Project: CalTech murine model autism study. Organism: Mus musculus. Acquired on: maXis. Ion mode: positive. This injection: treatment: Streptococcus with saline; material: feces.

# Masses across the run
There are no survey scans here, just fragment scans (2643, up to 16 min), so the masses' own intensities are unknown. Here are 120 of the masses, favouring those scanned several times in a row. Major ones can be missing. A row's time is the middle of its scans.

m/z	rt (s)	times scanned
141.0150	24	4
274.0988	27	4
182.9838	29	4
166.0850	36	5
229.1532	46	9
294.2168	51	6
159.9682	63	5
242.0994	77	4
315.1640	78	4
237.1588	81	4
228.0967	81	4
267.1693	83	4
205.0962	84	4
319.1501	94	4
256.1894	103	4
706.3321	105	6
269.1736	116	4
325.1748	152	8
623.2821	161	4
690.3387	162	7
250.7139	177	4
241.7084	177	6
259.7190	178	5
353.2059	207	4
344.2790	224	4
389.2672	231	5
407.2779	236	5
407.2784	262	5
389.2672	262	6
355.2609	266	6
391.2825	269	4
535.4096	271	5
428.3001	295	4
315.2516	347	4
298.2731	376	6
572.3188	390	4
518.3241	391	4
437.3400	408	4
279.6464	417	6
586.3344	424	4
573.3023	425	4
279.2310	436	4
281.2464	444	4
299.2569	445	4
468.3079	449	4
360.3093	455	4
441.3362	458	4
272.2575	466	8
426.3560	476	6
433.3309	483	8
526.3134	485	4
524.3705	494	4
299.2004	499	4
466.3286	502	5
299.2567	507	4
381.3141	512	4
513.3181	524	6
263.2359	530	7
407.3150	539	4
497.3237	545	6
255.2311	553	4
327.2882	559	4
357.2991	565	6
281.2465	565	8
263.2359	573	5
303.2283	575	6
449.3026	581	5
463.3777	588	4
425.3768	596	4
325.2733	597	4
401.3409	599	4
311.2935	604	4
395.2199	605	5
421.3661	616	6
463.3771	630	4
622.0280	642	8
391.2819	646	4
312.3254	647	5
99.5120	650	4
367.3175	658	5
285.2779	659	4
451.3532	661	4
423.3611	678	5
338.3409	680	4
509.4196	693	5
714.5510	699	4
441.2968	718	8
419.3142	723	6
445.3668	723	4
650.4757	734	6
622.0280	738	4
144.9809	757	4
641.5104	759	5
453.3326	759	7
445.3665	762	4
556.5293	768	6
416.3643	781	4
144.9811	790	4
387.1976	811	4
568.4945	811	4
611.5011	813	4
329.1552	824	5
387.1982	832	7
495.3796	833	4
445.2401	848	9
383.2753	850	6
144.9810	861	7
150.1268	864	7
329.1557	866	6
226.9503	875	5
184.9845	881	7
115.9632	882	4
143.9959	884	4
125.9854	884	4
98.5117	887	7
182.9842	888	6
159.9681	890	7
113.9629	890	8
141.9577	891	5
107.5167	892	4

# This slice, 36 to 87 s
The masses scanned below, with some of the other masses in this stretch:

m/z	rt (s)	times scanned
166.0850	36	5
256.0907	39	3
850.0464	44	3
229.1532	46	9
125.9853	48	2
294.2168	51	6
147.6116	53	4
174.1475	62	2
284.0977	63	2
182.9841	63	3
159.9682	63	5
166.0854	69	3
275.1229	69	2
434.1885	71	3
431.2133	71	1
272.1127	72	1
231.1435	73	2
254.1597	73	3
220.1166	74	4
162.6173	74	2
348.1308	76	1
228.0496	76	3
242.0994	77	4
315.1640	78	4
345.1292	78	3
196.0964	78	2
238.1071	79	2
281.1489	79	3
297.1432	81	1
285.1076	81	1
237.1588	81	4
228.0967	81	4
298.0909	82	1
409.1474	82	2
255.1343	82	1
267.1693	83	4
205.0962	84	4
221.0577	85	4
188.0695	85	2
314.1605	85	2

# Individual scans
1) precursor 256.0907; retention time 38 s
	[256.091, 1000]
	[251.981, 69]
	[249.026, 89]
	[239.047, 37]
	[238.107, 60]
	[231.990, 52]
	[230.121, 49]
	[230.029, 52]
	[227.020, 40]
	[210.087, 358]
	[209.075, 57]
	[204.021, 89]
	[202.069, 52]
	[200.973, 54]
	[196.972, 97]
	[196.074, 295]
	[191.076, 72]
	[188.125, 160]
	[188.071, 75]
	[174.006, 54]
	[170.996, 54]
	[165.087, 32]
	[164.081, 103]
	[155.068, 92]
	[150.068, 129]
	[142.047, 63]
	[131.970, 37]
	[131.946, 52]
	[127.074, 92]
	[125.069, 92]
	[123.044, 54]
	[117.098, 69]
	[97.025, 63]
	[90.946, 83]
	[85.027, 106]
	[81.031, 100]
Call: Low-mass fragments fit 85.027 C4H5O2+. No formula scored well. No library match.

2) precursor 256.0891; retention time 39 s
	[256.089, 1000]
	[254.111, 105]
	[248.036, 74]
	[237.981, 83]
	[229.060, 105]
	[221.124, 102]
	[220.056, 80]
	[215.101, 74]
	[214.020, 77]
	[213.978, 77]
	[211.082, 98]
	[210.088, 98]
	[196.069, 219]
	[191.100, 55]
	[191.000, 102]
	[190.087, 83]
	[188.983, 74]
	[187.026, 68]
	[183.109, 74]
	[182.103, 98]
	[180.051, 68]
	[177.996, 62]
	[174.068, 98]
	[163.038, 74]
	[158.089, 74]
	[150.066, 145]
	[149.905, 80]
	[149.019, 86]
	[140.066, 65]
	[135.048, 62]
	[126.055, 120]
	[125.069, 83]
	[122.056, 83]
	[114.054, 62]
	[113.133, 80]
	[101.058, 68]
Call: Mass differences fit C2H4O2 to 196.069. Low-mass fragments fit 126.055 C6H8NO2+, 114.054 C5H8NO2+. No formula scored well. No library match.

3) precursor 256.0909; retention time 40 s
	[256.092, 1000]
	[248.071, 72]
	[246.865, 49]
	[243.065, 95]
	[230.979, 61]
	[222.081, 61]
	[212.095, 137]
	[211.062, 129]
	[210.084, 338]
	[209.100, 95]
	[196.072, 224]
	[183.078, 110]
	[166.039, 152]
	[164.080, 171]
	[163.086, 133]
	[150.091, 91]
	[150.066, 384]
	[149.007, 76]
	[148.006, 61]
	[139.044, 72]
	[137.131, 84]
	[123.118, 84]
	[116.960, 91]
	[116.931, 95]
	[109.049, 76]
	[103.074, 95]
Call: Mass differences fit CH2O2 to 210.084. No formula scored well. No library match.

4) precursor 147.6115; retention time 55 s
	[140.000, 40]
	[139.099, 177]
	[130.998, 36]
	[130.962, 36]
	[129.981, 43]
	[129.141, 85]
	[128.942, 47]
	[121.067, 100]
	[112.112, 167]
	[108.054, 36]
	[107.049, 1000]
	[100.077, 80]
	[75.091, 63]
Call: No formula scored well. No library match.

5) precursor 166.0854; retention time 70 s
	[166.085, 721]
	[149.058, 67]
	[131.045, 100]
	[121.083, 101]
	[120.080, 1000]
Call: C9H11NO2, seen as [M+H]+. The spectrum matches Phenylalanine, NC(Cc1ccccc1)C(=O)O (MSI level 2).

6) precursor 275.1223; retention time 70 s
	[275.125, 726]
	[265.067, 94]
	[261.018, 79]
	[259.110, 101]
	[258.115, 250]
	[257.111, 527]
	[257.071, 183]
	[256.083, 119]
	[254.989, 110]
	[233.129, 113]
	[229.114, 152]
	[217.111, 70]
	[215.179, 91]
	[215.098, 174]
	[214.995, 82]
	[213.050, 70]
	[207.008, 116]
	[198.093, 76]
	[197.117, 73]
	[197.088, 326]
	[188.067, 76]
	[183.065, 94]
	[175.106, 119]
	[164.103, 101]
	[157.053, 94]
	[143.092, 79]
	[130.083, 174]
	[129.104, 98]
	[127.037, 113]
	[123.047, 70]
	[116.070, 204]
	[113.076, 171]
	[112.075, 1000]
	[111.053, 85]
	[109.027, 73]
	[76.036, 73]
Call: Mass differences fit H2O to 257.111. Low-mass fragments fit 116.070 C5H10NO2+. Tentative formulas, best first: C11H19N2O6+, score 0.59. Top candidate: [M+H]+ of C11H18N2O6. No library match.

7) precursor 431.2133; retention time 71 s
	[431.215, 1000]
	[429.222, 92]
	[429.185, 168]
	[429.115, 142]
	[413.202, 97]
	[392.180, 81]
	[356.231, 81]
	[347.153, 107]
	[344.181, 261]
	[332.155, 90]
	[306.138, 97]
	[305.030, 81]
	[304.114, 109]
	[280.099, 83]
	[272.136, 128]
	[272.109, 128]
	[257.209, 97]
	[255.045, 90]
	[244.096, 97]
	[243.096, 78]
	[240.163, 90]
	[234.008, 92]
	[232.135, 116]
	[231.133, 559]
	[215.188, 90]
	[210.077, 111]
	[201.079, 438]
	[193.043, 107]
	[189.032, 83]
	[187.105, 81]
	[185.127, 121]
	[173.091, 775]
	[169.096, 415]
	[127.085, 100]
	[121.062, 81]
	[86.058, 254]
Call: Mass differences fit H2O to 413.202. Low-mass fragments fit 173.091 C7H13N2O3+. No formula scored well. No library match.

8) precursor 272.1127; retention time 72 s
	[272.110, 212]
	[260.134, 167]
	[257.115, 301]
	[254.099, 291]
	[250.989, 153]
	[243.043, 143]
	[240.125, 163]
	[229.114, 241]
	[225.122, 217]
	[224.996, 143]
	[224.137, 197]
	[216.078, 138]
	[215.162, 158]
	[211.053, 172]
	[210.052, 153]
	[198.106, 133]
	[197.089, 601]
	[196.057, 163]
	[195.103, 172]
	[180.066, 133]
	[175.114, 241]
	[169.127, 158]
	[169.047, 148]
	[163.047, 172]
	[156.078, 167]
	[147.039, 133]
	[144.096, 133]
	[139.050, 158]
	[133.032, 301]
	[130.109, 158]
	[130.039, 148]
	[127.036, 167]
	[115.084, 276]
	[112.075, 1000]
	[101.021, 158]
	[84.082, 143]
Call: Low-mass fragments fit 130.039 C7H4N3+, 112.075 C6H10NO+. No formula scored well. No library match.

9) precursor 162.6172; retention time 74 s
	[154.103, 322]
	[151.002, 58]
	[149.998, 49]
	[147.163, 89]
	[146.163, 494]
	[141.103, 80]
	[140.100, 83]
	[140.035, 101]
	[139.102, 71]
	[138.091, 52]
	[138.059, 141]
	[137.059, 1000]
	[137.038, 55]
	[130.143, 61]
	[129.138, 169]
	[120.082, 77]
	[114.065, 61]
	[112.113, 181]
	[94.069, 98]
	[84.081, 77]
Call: No formula scored well. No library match.

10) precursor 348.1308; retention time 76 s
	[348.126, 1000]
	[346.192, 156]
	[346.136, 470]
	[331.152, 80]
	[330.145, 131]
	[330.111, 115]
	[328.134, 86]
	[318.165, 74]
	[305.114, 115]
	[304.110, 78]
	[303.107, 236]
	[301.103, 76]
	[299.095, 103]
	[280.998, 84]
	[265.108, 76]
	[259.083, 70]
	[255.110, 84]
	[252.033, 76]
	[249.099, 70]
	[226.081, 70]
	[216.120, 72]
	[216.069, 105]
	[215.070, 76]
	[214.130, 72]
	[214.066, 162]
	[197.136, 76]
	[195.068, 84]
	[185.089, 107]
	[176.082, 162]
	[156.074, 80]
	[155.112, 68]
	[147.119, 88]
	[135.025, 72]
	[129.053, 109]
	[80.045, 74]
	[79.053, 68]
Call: Mass differences fit CH3NO to 303.107. Low-mass fragments fit 79.053 C6H7+. No formula scored well. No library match.

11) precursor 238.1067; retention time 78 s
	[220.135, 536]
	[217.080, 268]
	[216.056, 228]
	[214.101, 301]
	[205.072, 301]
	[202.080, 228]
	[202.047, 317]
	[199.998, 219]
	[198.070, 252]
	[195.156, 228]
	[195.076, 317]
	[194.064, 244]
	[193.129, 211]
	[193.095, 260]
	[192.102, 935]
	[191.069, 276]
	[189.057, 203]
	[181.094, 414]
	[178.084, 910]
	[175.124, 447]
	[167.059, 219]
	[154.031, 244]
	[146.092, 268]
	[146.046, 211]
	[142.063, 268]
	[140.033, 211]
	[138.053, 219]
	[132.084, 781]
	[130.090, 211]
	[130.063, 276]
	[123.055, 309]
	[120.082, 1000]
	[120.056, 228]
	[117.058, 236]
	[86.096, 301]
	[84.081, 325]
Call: C12H16NO4+; most likely C12H15NO4 as [M+H]+. No structure assigned.

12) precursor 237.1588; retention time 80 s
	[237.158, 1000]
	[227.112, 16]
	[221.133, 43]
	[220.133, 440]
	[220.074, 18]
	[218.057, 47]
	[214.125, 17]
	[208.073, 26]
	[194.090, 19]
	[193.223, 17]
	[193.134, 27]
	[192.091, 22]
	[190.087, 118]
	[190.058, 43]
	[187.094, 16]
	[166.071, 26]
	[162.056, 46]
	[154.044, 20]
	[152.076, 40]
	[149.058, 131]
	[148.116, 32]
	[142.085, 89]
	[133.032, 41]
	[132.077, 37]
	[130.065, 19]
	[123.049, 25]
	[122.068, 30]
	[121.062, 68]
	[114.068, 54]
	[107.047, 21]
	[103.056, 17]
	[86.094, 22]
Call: The ion is C13H21N2O2+. Confidence 0.97.

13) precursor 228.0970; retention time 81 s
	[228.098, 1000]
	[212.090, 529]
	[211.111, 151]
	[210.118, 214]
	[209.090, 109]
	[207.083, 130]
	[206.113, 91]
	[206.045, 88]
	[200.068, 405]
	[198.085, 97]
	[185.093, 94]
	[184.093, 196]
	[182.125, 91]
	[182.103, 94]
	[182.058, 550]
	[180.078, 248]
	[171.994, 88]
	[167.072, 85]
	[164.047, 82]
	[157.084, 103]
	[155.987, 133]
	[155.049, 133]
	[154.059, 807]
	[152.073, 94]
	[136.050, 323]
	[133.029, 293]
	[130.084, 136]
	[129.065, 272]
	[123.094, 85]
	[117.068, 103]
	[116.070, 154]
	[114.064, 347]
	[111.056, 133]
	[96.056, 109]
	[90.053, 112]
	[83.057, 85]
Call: Mass differences fit C5H8O4 to 96.056. Low-mass fragments fit 129.065 C5H9N2O2+, 116.070 C5H10NO2+. No formula scored well. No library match.

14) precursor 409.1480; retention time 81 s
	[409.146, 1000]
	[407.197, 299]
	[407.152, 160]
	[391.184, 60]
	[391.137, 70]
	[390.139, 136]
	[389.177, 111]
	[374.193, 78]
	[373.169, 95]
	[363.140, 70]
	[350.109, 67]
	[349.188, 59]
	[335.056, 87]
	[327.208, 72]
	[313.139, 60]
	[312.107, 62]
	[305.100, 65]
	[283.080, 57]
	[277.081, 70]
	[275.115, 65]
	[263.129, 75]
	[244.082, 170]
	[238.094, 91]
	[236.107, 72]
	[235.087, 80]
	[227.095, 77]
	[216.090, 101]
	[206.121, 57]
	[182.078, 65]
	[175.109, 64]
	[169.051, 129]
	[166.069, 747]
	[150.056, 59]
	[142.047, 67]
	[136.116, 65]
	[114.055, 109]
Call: Mass differences fit HCl to 373.169. Low-mass fragments fit 114.055 C5H8NO2+. No formula scored well. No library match.

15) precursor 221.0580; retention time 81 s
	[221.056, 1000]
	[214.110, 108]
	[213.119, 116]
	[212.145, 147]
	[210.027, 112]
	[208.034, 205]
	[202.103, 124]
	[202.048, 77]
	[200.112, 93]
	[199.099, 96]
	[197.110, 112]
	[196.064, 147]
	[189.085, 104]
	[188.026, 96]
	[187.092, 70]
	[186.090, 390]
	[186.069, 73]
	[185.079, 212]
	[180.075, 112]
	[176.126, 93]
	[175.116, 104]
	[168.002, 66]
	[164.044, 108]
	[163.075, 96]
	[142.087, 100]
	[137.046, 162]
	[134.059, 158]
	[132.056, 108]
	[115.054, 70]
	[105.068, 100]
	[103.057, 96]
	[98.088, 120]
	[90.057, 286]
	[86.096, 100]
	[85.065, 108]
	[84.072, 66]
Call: The ion is C10H10ClN4+. A better scan would help confirm this.

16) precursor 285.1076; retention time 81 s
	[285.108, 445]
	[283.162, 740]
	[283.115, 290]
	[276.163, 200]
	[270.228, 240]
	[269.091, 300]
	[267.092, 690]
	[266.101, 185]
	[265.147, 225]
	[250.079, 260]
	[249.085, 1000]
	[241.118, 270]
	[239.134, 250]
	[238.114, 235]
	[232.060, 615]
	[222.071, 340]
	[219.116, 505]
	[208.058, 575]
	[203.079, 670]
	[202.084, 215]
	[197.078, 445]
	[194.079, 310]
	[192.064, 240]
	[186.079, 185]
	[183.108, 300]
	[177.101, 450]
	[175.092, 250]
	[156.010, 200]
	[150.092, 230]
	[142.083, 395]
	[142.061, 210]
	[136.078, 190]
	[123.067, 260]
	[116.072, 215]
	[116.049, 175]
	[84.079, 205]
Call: Mass differences fit 2 H2O to 249.085, CO2 to 241.118. Low-mass fragments fit 116.049 C8H6N+, 84.079 C5H10N+. Possible markers: 84.079 (lysine or pipecolate immonium). No formula scored well. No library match.

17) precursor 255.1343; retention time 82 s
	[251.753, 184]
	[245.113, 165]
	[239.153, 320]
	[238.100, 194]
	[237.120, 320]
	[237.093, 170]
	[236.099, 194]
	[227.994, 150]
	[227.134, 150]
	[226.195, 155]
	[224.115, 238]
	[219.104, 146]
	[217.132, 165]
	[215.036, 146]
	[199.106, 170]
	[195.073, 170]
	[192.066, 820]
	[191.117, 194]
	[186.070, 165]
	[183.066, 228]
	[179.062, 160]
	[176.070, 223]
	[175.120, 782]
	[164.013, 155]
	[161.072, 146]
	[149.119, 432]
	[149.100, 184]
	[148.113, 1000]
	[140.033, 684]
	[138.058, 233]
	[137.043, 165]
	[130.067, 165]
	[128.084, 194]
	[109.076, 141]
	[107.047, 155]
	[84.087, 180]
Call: Mass differences fit C6H10O4 to 109.076. Low-mass fragments fit 140.033 C6H6NO3+, 109.076 C6H9N2+. No formula scored well. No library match.

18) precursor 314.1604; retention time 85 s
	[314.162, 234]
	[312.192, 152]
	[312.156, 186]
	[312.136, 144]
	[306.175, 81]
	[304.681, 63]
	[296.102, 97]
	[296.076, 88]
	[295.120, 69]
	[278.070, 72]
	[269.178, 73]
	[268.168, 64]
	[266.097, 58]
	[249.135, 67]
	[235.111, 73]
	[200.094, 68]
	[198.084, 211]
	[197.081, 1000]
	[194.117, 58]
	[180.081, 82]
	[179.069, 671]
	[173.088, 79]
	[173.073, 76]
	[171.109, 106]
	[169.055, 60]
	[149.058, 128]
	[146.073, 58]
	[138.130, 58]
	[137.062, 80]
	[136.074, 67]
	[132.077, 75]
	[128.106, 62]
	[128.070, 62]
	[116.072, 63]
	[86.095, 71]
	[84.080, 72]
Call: Low-mass fragments fit 86.095 C5H12N+, 84.080 C5H10N+. Tentative formulas, best first: C15H24NO6+, score 0.09. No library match.

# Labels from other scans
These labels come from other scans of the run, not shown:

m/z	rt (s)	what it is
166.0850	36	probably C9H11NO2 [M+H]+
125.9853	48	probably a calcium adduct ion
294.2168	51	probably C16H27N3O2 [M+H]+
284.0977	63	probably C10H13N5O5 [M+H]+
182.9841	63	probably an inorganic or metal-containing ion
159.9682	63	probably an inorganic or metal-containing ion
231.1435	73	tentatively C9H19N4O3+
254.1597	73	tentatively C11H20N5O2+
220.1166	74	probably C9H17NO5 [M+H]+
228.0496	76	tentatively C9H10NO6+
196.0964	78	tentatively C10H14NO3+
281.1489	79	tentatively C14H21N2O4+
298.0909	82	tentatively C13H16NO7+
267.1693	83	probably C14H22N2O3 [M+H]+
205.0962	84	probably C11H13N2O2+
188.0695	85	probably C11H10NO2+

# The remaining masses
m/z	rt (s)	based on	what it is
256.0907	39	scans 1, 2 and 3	no label
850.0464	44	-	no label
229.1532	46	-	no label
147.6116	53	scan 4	no label
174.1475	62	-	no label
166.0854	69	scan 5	putatively Phenylalanine, C9H11NO2 [M+H]+
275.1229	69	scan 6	no label
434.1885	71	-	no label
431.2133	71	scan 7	no label
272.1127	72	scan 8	no label
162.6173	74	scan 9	no label
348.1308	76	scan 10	no label
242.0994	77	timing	probably [M+Na]+ of the molecule that gives 220.1166 (C9H17NO5)
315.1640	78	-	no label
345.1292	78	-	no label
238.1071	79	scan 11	probably C12H15NO4 [M+H]+
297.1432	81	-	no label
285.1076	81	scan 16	no label
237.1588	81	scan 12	C13H21N2O2+
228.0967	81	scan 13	no label
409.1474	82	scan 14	no label
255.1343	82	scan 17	no label
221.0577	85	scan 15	probably C10H10ClN4+
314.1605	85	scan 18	no label

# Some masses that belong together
- At 74 s, 2 masses probably come from one molecule, C9H17NO5: 220.1166 [M+H]+ and 242.0994 [M+Na]+.